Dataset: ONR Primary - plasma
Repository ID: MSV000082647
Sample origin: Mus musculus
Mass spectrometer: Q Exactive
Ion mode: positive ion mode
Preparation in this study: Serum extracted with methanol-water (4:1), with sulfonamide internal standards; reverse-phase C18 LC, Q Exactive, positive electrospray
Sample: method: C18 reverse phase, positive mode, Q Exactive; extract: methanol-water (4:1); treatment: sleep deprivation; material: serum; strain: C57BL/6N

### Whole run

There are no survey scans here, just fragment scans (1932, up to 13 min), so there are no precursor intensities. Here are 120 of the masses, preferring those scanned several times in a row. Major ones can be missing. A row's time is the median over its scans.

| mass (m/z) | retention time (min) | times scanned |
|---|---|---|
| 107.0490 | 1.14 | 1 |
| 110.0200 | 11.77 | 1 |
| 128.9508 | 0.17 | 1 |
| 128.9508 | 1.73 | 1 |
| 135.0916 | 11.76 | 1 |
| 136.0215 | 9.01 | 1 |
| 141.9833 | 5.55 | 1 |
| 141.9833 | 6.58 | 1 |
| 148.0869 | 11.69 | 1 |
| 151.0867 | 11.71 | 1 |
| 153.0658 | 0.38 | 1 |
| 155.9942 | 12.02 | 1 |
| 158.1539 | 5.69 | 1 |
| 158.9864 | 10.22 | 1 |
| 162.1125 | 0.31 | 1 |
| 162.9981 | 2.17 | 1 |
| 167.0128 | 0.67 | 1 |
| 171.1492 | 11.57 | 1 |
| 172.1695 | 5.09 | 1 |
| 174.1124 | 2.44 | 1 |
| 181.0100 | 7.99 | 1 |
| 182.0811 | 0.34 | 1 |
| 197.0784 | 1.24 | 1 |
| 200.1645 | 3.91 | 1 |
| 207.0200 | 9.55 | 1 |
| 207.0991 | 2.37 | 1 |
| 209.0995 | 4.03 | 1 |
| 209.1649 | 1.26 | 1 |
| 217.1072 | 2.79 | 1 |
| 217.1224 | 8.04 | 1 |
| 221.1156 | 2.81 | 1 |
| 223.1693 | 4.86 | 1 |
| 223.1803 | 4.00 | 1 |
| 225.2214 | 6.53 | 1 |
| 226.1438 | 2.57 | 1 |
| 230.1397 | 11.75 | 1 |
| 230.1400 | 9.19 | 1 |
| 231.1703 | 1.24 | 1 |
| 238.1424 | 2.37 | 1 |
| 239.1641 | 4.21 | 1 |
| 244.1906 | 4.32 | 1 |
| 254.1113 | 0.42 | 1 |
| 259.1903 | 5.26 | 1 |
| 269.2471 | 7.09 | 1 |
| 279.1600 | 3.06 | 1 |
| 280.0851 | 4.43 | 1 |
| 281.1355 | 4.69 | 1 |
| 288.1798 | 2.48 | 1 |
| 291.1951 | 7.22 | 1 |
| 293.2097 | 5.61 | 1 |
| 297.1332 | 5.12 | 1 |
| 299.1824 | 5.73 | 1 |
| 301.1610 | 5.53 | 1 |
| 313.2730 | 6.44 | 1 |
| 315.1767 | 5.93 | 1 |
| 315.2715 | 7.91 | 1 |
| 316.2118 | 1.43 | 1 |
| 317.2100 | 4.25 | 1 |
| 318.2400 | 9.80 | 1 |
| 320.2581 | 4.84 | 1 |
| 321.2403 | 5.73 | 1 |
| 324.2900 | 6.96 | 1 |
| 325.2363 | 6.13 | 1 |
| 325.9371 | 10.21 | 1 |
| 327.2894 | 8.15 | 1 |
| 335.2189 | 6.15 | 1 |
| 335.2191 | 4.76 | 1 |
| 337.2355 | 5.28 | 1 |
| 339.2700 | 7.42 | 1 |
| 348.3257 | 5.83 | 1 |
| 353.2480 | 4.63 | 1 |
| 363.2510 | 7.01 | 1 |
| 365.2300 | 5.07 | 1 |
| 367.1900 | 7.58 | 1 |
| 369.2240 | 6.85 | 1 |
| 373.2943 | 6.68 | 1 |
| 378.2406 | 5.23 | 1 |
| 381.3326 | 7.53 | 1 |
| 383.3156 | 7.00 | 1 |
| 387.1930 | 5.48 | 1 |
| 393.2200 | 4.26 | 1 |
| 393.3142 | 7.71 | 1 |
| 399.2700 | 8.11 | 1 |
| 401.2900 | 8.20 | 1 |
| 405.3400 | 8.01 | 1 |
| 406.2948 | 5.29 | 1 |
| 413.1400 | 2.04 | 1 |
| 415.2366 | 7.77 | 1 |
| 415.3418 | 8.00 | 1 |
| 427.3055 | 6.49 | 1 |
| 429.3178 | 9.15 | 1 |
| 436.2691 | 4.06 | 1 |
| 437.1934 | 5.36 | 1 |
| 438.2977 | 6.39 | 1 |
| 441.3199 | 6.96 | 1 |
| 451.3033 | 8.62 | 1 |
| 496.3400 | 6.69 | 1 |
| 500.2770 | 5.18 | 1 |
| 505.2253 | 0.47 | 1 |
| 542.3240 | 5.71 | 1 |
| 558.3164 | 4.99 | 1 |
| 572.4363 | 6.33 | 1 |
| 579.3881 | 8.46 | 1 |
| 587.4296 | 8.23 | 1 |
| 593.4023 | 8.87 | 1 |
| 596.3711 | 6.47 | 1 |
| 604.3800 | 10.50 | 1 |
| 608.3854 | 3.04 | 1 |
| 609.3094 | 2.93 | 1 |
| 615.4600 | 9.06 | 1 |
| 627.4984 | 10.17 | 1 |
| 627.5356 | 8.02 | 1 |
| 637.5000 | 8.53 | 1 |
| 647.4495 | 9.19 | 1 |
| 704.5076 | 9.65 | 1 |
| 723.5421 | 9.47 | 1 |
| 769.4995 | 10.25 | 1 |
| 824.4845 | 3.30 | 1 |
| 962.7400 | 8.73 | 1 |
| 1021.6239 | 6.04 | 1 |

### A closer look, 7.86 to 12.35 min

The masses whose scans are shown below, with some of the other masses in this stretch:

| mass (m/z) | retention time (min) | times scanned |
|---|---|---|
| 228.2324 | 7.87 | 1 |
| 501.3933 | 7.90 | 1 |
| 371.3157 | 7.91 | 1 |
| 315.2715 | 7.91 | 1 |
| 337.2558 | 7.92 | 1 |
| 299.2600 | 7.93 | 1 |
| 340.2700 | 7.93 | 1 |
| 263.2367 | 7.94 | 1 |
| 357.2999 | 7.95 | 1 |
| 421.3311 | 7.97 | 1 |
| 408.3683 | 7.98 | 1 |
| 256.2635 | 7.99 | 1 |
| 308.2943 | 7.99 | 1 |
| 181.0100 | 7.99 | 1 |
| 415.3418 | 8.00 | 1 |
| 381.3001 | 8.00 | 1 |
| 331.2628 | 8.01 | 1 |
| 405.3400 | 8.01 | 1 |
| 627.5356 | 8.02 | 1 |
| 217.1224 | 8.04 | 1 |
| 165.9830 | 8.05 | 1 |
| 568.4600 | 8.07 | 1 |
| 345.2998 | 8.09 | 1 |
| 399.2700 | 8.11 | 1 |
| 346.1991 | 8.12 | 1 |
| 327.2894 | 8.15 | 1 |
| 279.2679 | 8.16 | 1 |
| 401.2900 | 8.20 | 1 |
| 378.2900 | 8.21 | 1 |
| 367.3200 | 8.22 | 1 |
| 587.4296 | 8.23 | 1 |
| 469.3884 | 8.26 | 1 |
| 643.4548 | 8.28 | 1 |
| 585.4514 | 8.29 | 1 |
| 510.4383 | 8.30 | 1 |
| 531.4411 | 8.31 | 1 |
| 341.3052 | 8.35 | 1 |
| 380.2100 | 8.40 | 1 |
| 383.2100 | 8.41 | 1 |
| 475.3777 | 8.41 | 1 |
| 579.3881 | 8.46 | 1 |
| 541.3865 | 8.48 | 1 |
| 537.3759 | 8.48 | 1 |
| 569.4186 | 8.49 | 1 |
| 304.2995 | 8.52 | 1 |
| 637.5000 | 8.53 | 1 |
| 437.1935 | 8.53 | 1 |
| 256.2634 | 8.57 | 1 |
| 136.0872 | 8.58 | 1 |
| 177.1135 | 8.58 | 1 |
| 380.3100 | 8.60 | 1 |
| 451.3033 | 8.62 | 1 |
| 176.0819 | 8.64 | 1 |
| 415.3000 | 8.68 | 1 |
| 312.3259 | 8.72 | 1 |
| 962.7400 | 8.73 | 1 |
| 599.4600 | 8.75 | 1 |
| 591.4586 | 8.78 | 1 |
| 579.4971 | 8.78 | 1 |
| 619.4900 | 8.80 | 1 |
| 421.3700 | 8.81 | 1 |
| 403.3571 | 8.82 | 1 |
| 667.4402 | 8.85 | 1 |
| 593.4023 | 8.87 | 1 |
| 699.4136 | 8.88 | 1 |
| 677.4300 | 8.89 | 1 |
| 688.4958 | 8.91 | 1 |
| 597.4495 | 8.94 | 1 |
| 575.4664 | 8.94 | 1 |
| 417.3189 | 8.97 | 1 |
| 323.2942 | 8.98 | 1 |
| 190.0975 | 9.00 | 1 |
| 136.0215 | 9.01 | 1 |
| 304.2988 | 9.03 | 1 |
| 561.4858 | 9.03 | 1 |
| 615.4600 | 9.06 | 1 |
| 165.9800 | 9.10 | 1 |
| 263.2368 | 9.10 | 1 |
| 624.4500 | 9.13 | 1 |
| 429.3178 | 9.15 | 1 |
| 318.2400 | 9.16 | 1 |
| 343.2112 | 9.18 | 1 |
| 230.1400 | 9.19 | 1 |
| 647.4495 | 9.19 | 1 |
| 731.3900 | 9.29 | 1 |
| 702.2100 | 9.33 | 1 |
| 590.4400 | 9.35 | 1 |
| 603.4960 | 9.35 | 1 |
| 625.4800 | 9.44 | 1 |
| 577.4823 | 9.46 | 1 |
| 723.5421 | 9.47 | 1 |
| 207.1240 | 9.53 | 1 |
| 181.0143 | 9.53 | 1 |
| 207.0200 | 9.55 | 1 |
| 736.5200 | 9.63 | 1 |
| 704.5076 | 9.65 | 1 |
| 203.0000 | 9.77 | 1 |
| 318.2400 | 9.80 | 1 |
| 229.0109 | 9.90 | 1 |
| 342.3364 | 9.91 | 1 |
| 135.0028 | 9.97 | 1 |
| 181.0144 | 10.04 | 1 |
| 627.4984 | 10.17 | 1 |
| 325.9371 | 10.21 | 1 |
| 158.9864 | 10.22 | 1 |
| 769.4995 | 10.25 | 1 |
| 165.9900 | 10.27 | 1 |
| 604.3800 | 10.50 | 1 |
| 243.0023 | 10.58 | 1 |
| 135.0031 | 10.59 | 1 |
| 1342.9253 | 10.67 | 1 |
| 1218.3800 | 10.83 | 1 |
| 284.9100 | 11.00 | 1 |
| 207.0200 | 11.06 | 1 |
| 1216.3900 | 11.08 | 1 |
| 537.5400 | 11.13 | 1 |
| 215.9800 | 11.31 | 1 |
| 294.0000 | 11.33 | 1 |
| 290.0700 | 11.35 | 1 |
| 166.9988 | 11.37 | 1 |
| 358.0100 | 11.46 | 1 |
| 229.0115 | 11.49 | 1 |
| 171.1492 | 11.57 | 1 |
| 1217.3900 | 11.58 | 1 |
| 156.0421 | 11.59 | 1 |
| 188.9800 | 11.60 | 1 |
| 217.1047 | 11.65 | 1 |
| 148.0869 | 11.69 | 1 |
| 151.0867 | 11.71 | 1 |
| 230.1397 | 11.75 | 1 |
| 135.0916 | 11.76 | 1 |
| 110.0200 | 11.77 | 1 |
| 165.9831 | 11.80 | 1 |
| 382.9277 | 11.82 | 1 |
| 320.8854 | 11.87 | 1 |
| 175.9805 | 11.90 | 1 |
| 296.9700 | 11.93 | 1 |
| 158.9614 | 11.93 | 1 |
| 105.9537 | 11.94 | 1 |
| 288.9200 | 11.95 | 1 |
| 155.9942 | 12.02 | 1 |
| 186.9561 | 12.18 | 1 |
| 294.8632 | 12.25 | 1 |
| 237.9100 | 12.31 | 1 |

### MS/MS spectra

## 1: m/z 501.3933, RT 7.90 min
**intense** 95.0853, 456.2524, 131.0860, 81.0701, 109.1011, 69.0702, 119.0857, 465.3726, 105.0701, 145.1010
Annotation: The ion is C32H53O4+.
Peaks: 69.0702 = C5H9+ | 81.0701 = C6H9+ | 95.0853 = C7H11+ | 105.0701 = C8H9+ | 109.1011 = C8H13+ | 119.0857 = C9H11+ | 131.0860 = C10H11+ | 145.1010 = C11H13+ | 465.3726 = C32H49O2+ (2 H2O lost)

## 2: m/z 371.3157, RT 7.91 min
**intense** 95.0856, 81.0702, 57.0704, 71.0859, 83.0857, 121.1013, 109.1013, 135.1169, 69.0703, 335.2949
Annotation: C22H43O4+; most likely C22H42O4 as [M+H]+. No structure assigned.
Peaks: 57.0704 = C4H9+ | 69.0703 = C5H9+ | 71.0859 = C5H11+ | 81.0702 = C6H9+ | 83.0857 = C6H11+ | 95.0856 = C7H11+ | 109.1013 = C8H13+ | 121.1013 = C9H13+ | 135.1169 = C10H15+ | 335.2949 = C22H39O2+ (2 H2O lost)

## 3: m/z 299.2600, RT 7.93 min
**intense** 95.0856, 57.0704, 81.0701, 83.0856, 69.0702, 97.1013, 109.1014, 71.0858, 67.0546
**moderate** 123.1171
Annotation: Fragments with one fitting formula: 123.1171 C9H15+, 109.1014 C8H13+, 97.1013 C7H13+, 95.0856 C7H11+, 83.0856 C6H11+, 81.0701 C6H9+, 71.0858 C5H11+, 69.0702 C5H9+, 67.0546 C5H7+, 57.0704 C4H9+. Formula: undetermined. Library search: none.

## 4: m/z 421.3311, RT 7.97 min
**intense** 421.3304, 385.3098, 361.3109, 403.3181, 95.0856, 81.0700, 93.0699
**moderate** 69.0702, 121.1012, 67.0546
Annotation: The ion is C26H45O4+.
Peaks: 67.0546 = C5H7+ | 69.0702 = C5H9+ | 81.0700 = C6H9+ | 93.0699 = C7H9+ | 95.0856 = C7H11+ | 121.1012 = C9H13+ | 361.3109 = C24H41O2+ (C2H4O2 lost) | 385.3098 = C26H41O2+ (2 H2O lost) | 421.3304 = C26H45O4+ precursor

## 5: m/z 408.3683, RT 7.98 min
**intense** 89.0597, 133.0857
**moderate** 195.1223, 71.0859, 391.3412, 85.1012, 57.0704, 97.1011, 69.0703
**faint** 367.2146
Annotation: C22H50NO5+; most likely C22H46O5 as [M+NH4]+. No structure assigned.
Peaks: 57.0704 = C4H9+ | 69.0703 = C5H9+ | 71.0859 = C5H11+ | 85.1012 = C6H13+ | 97.1011 = C7H13+ | 195.1223 = C8H19O5+ | 391.3412 = C22H47O5+ (NH3 lost)
Possible structures for C22H46O5 [M+NH4]+ (probability): 2-[2-[2-(2-tetradecoxyethoxy)ethoxy]ethoxy]ethanol, CCCCCCCCCCCCCCOCCOCCOCCOCCO, p=62% | other, p=38%

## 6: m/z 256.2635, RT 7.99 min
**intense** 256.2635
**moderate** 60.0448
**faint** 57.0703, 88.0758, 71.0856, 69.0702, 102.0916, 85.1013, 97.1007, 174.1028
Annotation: The ion is C16H34NO+.
Peaks: 57.0703 = C4H9+ | 60.0448 = C2H6NO+ | 69.0702 = C5H9+ | 71.0856 = C5H11+ | 85.1013 = C6H13+ | 88.0758 = C4H10NO+ | 97.1007 = C7H13+ | 102.0916 = C5H12NO+ | 256.2635 = C16H34NO+ precursor

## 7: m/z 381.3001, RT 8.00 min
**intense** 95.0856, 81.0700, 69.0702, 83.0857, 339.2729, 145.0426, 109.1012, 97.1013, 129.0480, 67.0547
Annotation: The ion is C23H41O4+.
Peaks: 67.0547 = C5H7+ | 69.0702 = C5H9+ | 81.0700 = C6H9+ | 83.0857 = C6H11+ | 95.0856 = C7H11+ | 97.1013 = C7H13+ | 109.1012 = C8H13+

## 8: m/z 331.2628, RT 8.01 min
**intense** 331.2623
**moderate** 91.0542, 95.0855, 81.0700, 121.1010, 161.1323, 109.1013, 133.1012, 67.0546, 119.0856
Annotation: The ion is C22H35O2+.
Peaks: 67.0546 = C5H7+ | 81.0700 = C6H9+ | 91.0542 = C7H7+ | 95.0855 = C7H11+ | 109.1013 = C8H13+ | 119.0856 = C9H11+ | 121.1010 = C9H13+ | 133.1012 = C10H13+ | 161.1323 = C12H17+ | 331.2623 = C22H35O2+ precursor

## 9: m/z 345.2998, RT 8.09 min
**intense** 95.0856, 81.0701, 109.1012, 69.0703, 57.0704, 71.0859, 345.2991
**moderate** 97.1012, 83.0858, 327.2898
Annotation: C20H41O4+; most likely C20H40O4 as [M+H]+. No structure assigned.
Peaks: 57.0704 = C4H9+ | 69.0703 = C5H9+ | 71.0859 = C5H11+ | 81.0701 = C6H9+ | 83.0858 = C6H11+ | 95.0856 = C7H11+ | 97.1012 = C7H13+ | 109.1012 = C8H13+ | 327.2898 = C20H39O3+ (H2O lost) | 345.2991 = C20H41O4+ precursor
Possible structures for C20H40O4 [M+H]+ (probability): 3-[(Z)-2-methoxyhexadec-4-enoxy]propane-1,2-diol, CCCCCCCCCCCC=CCC(COCC(O)CO)OC, p=24% | other, p=76%

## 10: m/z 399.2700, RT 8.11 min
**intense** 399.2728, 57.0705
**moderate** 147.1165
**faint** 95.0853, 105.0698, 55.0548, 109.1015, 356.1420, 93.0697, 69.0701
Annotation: Fragments with one fitting formula: 147.1165 C11H15+, 109.1015 C8H13+, 105.0698 C8H9+, 95.0853 C7H11+, 93.0697 C7H9+, 69.0701 C5H9+, 57.0705 C4H9+, 55.0548 C4H7+. Ranked ion formulas (unconfirmed): C17H39N2O8+ 0.13. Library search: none.

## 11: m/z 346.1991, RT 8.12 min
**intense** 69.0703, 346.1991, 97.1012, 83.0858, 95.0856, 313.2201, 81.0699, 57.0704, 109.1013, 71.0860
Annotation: Fragments with one fitting formula: 109.1013 C8H13+, 97.1012 C7H13+, 95.0856 C7H11+, 83.0858 C6H11+, 81.0699 C6H9+, 71.0860 C5H11+, 69.0703 C5H9+, 57.0704 C4H9+. Formula: undetermined. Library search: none.

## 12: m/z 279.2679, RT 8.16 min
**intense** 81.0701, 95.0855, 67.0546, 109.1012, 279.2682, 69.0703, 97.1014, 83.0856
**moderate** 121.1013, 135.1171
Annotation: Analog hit: FA 16:1 | [M+H-H2O]+ | delta +42.0470 | +C3H6. Ion formula C19H35O+. Most simply C3H6 more (longer chain), position undetermined. The scaffold is a hypothesis.
Peaks: 67.0546 = C5H7+ | 69.0703 = C5H9+ | 81.0701 = C6H9+ | 83.0856 = C6H11+ | 95.0855 = C7H11+ | 97.1014 = C7H13+ | 109.1012 = C8H13+ | 121.1013 = C9H13+ | 135.1171 = C10H15+ | 279.2682 = C19H35O+ precursor

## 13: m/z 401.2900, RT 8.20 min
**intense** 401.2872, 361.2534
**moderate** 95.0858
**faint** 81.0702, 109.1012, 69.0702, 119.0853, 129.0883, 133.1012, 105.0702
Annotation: Fragments with one fitting formula: 133.1012 C10H13+, 119.0853 C9H11+, 109.1012 C8H13+, 105.0702 C8H9+, 95.0858 C7H11+, 81.0702 C6H9+, 69.0702 C5H9+. Formula: undetermined. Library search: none.

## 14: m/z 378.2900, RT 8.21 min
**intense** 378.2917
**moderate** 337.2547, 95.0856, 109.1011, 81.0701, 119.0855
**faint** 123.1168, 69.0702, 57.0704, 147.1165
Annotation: Fragments with one fitting formula: 147.1165 C11H15+, 123.1168 C9H15+, 119.0855 C9H11+, 109.1011 C8H13+, 95.0856 C7H11+, 81.0701 C6H9+, 69.0702 C5H9+, 57.0704 C4H9+. Formula: undetermined. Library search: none.

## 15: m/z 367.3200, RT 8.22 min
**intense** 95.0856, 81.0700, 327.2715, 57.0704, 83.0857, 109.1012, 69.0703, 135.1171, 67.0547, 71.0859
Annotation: Likely the lipid MG 20:1 (C23H44O4, [M+H-H2O]+).
Peaks: 57.0704 = C4H9+ | 67.0547 = C5H7+ | 69.0703 = C5H9+ | 71.0859 = C5H11+ | 81.0700 = C6H9+ | 83.0857 = C6H11+ | 95.0856 = C7H11+ | 109.1012 = C8H13+ | 135.1171 = C10H15+

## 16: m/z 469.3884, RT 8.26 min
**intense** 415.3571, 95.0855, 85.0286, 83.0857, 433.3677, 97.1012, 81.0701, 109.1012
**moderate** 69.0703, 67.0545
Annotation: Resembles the [M+H]+ spectrum of MG 24:1 (m/z 441.3938); the precursor differs by +CO. So [M+H]+ of C28H52O5. The scaffold is a hypothesis.
Peaks: 67.0545 = C5H7+ | 69.0703 = C5H9+ | 81.0701 = C6H9+ | 83.0857 = C6H11+ | 85.0286 = C4H5O2+ | 95.0855 = C7H11+ | 97.1012 = C7H13+ | 109.1012 = C8H13+

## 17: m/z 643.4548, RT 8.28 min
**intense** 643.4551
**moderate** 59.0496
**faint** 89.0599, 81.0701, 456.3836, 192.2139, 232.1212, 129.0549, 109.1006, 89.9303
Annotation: Fragments with one fitting formula: 129.0549 C6H9O3+, 109.1006 C8H13+, 89.0599 C4H9O2+, 81.0701 C6H9+, 59.0496 C3H7O+. Commonly read as 89.0599 (polyethylene glycol unit), though other structures fit. Formula: undetermined. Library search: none.

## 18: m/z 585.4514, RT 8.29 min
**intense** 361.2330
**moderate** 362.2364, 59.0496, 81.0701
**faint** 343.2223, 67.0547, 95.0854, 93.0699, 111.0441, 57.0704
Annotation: Fragments with one fitting formula: 111.0441 C6H7O2+, 95.0854 C7H11+, 93.0699 C7H9+, 81.0701 C6H9+, 67.0547 C5H7+, 59.0496 C3H7O+, 57.0704 C4H9+. Formula: undetermined. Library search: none.

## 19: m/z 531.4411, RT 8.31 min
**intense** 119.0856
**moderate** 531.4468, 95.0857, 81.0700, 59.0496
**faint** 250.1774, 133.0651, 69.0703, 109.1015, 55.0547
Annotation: Formula only (level 4): ion C34H59O4+; adduct uncertain.
Peaks: 59.0496 = C3H7O+ | 69.0703 = C5H9+ | 81.0700 = C6H9+ | 95.0857 = C7H11+ | 119.0856 = C9H11+ | 133.0651 = C9H9O+ | 531.4468 = C34H59O4+ precursor

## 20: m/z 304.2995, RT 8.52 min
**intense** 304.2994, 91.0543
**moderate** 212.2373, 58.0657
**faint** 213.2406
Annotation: The ion is C21H38N+. Class: Benzene and substituted derivatives.
Peaks: 58.0657 = C3H8N+ | 91.0543 = C7H7+ | 212.2373 = C14H30N+ (C7H8 lost) | 304.2994 = C21H38N+ precursor

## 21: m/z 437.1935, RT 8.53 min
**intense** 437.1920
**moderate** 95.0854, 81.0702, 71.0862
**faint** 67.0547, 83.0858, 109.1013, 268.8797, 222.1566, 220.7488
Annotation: Tentative composition C24H30NaO6+.
Peaks: 67.0547 = C5H7+ | 71.0862 = C5H11+ | 81.0702 = C6H9+ | 83.0858 = C6H11+ | 95.0854 = C7H11+ | 109.1013 = C8H13+ | 437.1920 = C24H30NaO6+ precursor

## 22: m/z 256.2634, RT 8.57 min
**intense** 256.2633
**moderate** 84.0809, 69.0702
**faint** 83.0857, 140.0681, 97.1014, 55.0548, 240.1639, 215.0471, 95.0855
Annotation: The ion is C16H34NO+.
Peaks: 55.0548 = C4H7+ | 69.0702 = C5H9+ | 83.0857 = C6H11+ | 84.0809 = C5H10N+ | 95.0855 = C7H11+ | 97.1014 = C7H13+ | 256.2633 = C16H34NO+ precursor

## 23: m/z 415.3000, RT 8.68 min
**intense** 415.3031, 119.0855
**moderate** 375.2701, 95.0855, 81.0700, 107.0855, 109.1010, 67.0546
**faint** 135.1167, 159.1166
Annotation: Ranked ion formulas (unconfirmed): C30H39O+ 0.84. Assuming C30H39O+: peaks explained: 159.1166 C12H15+, 135.1167 C10H15+, 119.0855 C9H11+, 109.1010 C8H13+, 107.0855 C8H11+, 95.0855 C7H11+, 81.0700 C6H9+, 67.0546 C5H7+. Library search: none.

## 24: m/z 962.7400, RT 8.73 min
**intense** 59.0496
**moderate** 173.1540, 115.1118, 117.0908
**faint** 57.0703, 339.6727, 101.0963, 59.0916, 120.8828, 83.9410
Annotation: Fragments with one fitting formula: 173.1540 C10H21O2+, 117.0908 C6H13O2+, 115.1118 C7H15O+, 59.0496 C3H7O+, 57.0703 C4H9+. Formula: undetermined. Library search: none.

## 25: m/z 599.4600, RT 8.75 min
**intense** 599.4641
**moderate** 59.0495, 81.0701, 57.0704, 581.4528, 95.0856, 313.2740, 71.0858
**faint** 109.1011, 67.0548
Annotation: Fragments with one fitting formula: 109.1011 C8H13+, 95.0856 C7H11+, 81.0701 C6H9+, 71.0858 C5H11+, 67.0548 C5H7+, 59.0495 C3H7O+, 57.0704 C4H9+. Formula: undetermined. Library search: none.

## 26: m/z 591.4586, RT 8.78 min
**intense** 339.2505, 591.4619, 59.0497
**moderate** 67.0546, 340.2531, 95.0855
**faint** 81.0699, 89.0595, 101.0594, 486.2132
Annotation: Fragments with one fitting formula: 101.0594 C5H9O2+, 95.0855 C7H11+, 89.0595 C4H9O2+, 81.0699 C6H9+, 67.0546 C5H7+, 59.0497 C3H7O+. Formula: undetermined. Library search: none.

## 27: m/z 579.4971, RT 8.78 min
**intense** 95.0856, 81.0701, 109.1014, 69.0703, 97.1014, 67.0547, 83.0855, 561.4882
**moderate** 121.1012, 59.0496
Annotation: The ion is C36H67O5+.
Peaks: 59.0496 = C3H7O+ | 67.0547 = C5H7+ | 69.0703 = C5H9+ | 81.0701 = C6H9+ | 83.0855 = C6H11+ | 95.0856 = C7H11+ | 97.1014 = C7H13+ | 109.1014 = C8H13+ | 121.1012 = C9H13+ | 561.4882 = C36H65O4+ (H2O lost)

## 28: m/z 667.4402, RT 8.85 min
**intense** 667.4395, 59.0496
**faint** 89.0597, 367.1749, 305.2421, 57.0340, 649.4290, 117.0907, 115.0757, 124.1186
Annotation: Mass differences fit H2O to 649.4290. Fragments with one fitting formula: 117.0907 C6H13O2+, 115.0757 C6H11O2+, 89.0597 C4H9O2+, 59.0496 C3H7O+, 57.0340 C3H5O+. Commonly read as 89.0597 (polyethylene glycol unit), though other structures fit. Formula: undetermined. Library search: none.

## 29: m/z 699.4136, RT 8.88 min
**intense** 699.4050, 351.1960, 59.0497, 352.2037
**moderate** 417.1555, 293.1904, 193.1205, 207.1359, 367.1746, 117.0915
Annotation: Fragments with one fitting formula: 117.0915 C6H13O2+, 59.0497 C3H7O+. Formula: undetermined. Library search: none.

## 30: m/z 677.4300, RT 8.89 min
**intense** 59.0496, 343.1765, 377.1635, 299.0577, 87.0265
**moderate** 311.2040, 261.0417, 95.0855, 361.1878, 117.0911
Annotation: Fragments with one fitting formula: 117.0911 C6H13O2+, 95.0855 C7H11+, 59.0496 C3H7O+. Formula: undetermined. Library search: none.

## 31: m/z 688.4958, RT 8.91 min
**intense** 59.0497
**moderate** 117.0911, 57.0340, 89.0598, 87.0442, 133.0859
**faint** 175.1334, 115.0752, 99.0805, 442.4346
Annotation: Tentative composition C37H70NO10+.
Peaks: 57.0340 = C3H5O+ | 59.0497 = C3H7O+ | 87.0442 = C4H7O2+ | 99.0805 = C6H11O+ | 115.0752 = C6H11O2+ | 117.0911 = C6H13O2+ | 175.1334 = C9H19O3+

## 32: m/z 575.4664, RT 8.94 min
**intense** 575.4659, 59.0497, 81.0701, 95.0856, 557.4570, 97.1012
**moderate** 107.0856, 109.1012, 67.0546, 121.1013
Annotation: Tentative composition C36H63O5+.
Peaks: 59.0497 = C3H7O+ | 67.0546 = C5H7+ | 81.0701 = C6H9+ | 95.0856 = C7H11+ | 97.1012 = C7H13+ | 107.0856 = C8H11+ | 109.1012 = C8H13+ | 121.1013 = C9H13+ | 557.4570 = C36H61O4+ (H2O lost) | 575.4659 = C36H63O5+ precursor

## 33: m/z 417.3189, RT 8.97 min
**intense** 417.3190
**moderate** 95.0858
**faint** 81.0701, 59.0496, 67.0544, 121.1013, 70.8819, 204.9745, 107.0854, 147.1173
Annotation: Fragments with one fitting formula: 147.1173 C11H15+, 121.1013 C9H13+, 107.0854 C8H11+, 95.0858 C7H11+, 81.0701 C6H9+, 67.0544 C5H7+, 59.0496 C3H7O+. Formula: undetermined. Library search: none.

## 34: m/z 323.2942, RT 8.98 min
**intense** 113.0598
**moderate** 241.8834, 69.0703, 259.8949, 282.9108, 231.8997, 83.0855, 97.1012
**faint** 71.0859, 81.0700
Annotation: The ion is C21H39O2+.
Peaks: 69.0703 = C5H9+ | 71.0859 = C5H11+ | 81.0700 = C6H9+ | 83.0855 = C6H11+ | 97.1012 = C7H13+ | 113.0598 = C6H9O2+

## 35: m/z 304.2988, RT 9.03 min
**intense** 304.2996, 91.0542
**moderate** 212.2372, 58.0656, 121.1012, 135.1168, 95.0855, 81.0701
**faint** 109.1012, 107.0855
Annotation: Fragments with one fitting formula: 135.1168 C10H15+, 121.1012 C9H13+, 109.1012 C8H13+, 107.0855 C8H11+, 95.0855 C7H11+, 91.0542 C7H7+, 81.0701 C6H9+, 58.0656 C3H8N+. Commonly read as 91.0542 (benzyl or tropylium), though other structures fit. Ranked ion formulas (unconfirmed): C21H38N+ 0.47. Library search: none.

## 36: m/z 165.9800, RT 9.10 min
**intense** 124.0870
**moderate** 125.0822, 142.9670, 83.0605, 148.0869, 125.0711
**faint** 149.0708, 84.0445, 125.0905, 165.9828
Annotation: Formula: undetermined. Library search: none.

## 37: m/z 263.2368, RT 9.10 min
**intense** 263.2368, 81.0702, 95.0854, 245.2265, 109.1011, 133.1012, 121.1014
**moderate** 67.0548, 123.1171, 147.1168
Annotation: The ion is C18H31O+.
Peaks: 67.0548 = C5H7+ | 81.0702 = C6H9+ | 95.0854 = C7H11+ | 109.1011 = C8H13+ | 121.1014 = C9H13+ | 123.1171 = C9H15+ | 133.1012 = C10H13+ | 147.1168 = C11H15+ | 245.2265 = C18H29+ (H2O lost) | 263.2368 = C18H31O+ precursor

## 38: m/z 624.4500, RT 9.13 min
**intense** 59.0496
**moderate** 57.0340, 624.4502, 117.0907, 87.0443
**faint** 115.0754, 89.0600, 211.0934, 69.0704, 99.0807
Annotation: Fragments with one fitting formula: 117.0907 C6H13O2+, 115.0754 C6H11O2+, 99.0807 C6H11O+, 89.0600 C4H9O2+, 87.0443 C4H7O2+, 69.0704 C5H9+, 59.0496 C3H7O+, 57.0340 C3H5O+. Formula: undetermined. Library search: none.

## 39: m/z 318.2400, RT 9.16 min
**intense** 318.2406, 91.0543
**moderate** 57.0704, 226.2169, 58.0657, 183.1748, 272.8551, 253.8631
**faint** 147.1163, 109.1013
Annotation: Fragments with one fitting formula: 109.1013 C8H13+, 91.0543 C7H7+, 58.0657 C3H8N+, 57.0704 C4H9+. Commonly read as 91.0543 (benzyl or tropylium), though other structures fit. Formula: undetermined. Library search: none.

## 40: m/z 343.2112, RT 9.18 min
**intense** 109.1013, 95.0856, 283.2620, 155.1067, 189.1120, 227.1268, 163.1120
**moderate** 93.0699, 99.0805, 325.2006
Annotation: The ion is C18H31O6+.
Peaks: 93.0699 = C7H9+ | 95.0856 = C7H11+ | 99.0805 = C6H11O+ | 109.1013 = C8H13+ | 155.1067 = C9H15O2+ | 163.1120 = C11H15O+ | 189.1120 = C9H17O4+ | 325.2006 = C18H29O5+ (H2O lost)

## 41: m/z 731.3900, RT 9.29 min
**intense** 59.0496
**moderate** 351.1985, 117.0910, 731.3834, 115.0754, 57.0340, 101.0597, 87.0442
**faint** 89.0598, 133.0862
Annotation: Fragments with one fitting formula: 133.0862 C6H13O3+, 117.0910 C6H13O2+, 115.0754 C6H11O2+, 101.0597 C5H9O2+, 89.0598 C4H9O2+, 87.0442 C4H7O2+, 59.0496 C3H7O+, 57.0340 C3H5O+. Ranked ion formulas (unconfirmed): C42H55N2O9+ 0.15. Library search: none.

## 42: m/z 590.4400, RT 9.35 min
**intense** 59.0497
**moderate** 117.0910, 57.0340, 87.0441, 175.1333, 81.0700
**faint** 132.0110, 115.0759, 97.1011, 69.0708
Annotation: Ranked ion formulas (unconfirmed): C35H60NO6+ 0.56. Assuming C35H60NO6+: peaks explained: 175.1333 C9H19O3+, 117.0910 C6H13O2+, 115.0759 C6H11O2+, 97.1011 C7H13+, 87.0441 C4H7O2+, 81.0700 C6H9+, 69.0708 C5H9+, 59.0497 C3H7O+, 57.0340 C3H5O+. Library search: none.

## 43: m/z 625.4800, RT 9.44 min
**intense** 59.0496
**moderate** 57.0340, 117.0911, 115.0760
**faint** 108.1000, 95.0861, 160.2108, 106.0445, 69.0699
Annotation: Fragments with one fitting formula: 117.0911 C6H13O2+, 115.0760 C6H11O2+, 95.0861 C7H11+, 69.0699 C5H9+, 59.0496 C3H7O+, 57.0340 C3H5O+. Ranked ion formulas (unconfirmed): C40H65O5+ 0.13. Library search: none.

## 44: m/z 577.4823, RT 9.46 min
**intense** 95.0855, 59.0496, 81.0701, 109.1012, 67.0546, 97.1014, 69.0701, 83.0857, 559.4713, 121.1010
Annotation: Tentative composition C36H65O5+. This ion alone may not settle the call.
Peaks: 59.0496 = C3H7O+ | 67.0546 = C5H7+ | 69.0701 = C5H9+ | 81.0701 = C6H9+ | 83.0857 = C6H11+ | 95.0855 = C7H11+ | 97.1014 = C7H13+ | 109.1012 = C8H13+ | 121.1010 = C9H13+ | 559.4713 = C36H63O4+ (H2O lost)

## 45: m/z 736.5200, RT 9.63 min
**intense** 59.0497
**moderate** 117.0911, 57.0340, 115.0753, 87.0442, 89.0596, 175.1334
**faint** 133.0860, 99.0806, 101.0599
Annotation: Ranked ion formulas (unconfirmed): C38H74NO12+ 0.53. Assuming C38H74NO12+: peaks explained: 175.1334 C9H19O3+, 133.0860 C6H13O3+, 117.0911 C6H13O2+, 115.0753 C6H11O2+, 99.0806 C6H11O+, 89.0596 C4H9O2+, 87.0442 C4H7O2+, 59.0497 C3H7O+, 57.0340 C3H5O+. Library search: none.

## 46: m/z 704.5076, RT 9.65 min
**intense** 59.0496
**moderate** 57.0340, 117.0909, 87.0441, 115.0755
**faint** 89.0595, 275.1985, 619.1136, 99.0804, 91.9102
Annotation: Fragments with one fitting formula: 117.0909 C6H13O2+, 115.0755 C6H11O2+, 89.0595 C4H9O2+, 87.0441 C4H7O2+, 59.0496 C3H7O+, 57.0340 C3H5O+. Ranked ion formulas (unconfirmed): C39H71NNaO8+ 0.18. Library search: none.

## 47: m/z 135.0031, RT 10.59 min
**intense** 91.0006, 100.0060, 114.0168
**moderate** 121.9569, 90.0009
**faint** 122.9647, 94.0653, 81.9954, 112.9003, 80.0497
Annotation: Formula: undetermined. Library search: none.

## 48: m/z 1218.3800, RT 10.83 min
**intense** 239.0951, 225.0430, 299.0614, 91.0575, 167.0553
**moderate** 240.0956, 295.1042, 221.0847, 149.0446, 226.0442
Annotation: Likely siloxane background ion.

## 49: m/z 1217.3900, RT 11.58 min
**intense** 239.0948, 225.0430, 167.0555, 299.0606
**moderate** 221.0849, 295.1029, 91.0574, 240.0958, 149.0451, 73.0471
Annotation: Likely siloxane background ion.

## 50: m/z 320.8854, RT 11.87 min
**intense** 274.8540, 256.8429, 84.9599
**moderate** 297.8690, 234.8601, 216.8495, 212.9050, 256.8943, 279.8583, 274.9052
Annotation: Likely inorganic or metal-containing ion.

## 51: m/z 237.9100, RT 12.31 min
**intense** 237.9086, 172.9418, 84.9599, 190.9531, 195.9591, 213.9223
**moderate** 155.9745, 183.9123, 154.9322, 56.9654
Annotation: Likely inorganic or metal-containing ion.

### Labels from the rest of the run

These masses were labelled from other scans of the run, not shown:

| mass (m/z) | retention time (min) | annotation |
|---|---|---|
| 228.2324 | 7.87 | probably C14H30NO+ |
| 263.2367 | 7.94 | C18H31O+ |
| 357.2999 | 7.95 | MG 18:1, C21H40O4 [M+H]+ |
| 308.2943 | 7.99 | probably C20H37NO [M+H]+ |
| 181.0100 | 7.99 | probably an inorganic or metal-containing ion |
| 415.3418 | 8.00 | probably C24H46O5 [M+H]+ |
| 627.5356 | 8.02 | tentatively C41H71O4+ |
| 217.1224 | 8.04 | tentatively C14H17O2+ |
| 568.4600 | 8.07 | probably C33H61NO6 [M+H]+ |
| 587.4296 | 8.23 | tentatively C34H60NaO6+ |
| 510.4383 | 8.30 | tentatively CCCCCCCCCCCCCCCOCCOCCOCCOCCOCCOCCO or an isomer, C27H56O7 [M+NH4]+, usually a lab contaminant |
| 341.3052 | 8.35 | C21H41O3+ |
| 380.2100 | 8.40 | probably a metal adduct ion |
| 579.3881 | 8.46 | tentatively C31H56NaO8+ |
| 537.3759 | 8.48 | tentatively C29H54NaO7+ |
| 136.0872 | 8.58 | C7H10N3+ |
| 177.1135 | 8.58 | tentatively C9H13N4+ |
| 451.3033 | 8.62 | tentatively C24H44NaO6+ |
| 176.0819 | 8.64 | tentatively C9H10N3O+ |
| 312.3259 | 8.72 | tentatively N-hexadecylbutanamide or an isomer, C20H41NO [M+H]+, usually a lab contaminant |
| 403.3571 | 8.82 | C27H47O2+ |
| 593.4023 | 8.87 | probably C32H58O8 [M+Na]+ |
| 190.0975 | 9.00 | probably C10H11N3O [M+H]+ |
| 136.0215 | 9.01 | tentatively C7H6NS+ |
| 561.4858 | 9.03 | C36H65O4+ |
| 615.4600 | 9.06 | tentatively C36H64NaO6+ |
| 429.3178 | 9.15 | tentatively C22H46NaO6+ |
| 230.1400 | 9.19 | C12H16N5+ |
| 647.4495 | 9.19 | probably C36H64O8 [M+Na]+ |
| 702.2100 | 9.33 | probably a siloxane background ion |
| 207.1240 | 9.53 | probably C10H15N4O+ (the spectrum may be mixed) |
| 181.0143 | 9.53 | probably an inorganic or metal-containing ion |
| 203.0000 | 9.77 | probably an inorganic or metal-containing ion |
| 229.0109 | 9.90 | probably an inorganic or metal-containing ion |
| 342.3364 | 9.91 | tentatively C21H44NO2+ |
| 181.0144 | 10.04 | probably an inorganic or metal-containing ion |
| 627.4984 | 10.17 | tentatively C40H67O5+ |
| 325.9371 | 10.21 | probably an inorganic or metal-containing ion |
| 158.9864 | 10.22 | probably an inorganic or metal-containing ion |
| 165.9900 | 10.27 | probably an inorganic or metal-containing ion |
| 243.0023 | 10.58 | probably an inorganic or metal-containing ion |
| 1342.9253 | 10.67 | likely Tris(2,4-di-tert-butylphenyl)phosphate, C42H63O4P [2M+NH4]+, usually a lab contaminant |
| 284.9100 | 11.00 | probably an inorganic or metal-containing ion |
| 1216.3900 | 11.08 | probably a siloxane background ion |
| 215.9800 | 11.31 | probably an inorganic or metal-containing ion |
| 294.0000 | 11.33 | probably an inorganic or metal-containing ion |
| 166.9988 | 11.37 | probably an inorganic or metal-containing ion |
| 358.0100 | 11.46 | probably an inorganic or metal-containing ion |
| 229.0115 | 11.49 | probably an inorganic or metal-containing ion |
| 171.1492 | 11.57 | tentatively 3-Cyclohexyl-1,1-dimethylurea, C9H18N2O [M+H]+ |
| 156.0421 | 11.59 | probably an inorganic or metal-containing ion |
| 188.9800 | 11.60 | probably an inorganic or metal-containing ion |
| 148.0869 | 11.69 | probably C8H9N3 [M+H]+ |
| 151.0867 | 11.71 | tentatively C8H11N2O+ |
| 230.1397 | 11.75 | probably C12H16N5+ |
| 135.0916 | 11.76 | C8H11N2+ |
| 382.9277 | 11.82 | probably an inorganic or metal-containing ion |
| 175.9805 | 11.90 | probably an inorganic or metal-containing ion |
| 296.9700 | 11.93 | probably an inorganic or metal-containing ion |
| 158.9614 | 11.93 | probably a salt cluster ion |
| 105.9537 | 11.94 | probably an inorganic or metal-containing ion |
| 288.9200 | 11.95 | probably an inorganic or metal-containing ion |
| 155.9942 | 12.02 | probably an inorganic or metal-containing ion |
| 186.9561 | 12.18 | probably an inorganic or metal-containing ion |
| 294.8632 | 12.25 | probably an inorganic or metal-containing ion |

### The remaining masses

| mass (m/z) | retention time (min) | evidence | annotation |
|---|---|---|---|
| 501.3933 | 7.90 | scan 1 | C32H53O4+ |
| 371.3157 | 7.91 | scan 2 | probably C22H42O4 [M+H]+ |
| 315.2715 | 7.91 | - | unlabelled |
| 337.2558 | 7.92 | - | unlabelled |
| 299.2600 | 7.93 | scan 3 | unlabelled |
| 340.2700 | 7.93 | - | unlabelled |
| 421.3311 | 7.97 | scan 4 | C26H45O4+ |
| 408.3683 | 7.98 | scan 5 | probably C22H46O5 [M+NH4]+ |
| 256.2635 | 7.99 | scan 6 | C16H34NO+ |
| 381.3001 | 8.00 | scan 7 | C23H41O4+ |
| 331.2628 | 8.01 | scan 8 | C22H35O2+ |
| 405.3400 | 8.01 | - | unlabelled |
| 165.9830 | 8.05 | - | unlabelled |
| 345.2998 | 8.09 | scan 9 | probably C20H40O4 [M+H]+ |
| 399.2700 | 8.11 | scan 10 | unlabelled |
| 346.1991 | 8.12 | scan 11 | unlabelled |
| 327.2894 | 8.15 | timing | probably [M+H-H2O]+ of the molecule that gives 345.2998 (C20H40O4) |
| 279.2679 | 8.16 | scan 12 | C19H35O+ |
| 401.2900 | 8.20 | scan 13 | unlabelled |
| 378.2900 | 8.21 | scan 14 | unlabelled |
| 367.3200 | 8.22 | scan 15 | likely MG 20:1, C23H44O4 [M+H-H2O]+ |
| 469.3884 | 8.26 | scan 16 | probably C28H52O5 [M+H]+ |
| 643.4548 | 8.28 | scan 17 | unlabelled |
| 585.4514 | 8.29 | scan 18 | unlabelled |
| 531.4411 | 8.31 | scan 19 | C34H59O4+ |
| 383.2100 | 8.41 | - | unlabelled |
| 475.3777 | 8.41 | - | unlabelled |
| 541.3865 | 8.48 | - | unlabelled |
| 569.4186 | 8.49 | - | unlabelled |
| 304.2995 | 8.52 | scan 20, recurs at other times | C21H38N+ (perhaps background, or a peak's tail) |
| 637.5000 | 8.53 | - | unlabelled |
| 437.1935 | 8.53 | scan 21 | tentatively C24H30NaO6+ |
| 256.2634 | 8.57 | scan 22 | C16H34NO+ |
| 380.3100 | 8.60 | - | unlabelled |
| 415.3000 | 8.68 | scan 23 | unlabelled |
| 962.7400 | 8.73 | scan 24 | unlabelled |
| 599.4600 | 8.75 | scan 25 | unlabelled |
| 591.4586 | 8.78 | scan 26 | unlabelled |
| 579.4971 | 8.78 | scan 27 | C36H67O5+ |
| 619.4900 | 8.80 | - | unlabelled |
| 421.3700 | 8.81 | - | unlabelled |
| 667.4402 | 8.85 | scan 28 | unlabelled |
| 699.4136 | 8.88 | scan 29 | unlabelled |
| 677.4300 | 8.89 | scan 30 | unlabelled |
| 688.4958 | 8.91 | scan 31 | tentatively C37H70NO10+ |
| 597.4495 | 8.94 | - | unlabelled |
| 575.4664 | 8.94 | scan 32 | tentatively C36H63O5+ |
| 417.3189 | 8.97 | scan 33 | unlabelled |
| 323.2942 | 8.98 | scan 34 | C21H39O2+ |
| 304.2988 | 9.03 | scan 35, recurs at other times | unlabelled (perhaps background, or a peak's tail) |
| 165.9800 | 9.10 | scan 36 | unlabelled |
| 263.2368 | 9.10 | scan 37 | C18H31O+ |
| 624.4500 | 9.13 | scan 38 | unlabelled |
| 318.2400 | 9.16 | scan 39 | unlabelled |
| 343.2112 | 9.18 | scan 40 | C18H31O6+ |
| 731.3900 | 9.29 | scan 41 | unlabelled |
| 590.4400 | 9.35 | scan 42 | unlabelled |
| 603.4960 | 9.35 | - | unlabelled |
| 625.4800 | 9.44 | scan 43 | unlabelled |
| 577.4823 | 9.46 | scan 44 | tentatively C36H65O5+ |
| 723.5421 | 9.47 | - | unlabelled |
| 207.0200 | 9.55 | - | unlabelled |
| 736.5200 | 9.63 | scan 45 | unlabelled |
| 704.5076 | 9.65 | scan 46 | unlabelled |
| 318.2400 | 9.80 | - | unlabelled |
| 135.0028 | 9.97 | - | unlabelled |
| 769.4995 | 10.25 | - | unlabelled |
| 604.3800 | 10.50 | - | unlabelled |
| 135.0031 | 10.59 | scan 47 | unlabelled |
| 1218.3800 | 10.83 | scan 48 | probably a siloxane background ion |
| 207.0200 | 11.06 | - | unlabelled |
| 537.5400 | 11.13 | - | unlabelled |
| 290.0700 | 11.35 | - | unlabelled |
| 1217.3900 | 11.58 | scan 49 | probably a siloxane background ion |
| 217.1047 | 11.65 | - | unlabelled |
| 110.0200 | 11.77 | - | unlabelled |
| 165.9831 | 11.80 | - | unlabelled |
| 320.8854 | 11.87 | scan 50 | probably an inorganic or metal-containing ion |
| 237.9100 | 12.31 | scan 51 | probably an inorganic or metal-containing ion |

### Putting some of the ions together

- At 8.09 min, 2 masses probably come from one molecule, C20H40O4: 345.2998 [M+H]+ and 327.2894 [M+H-H2O]+.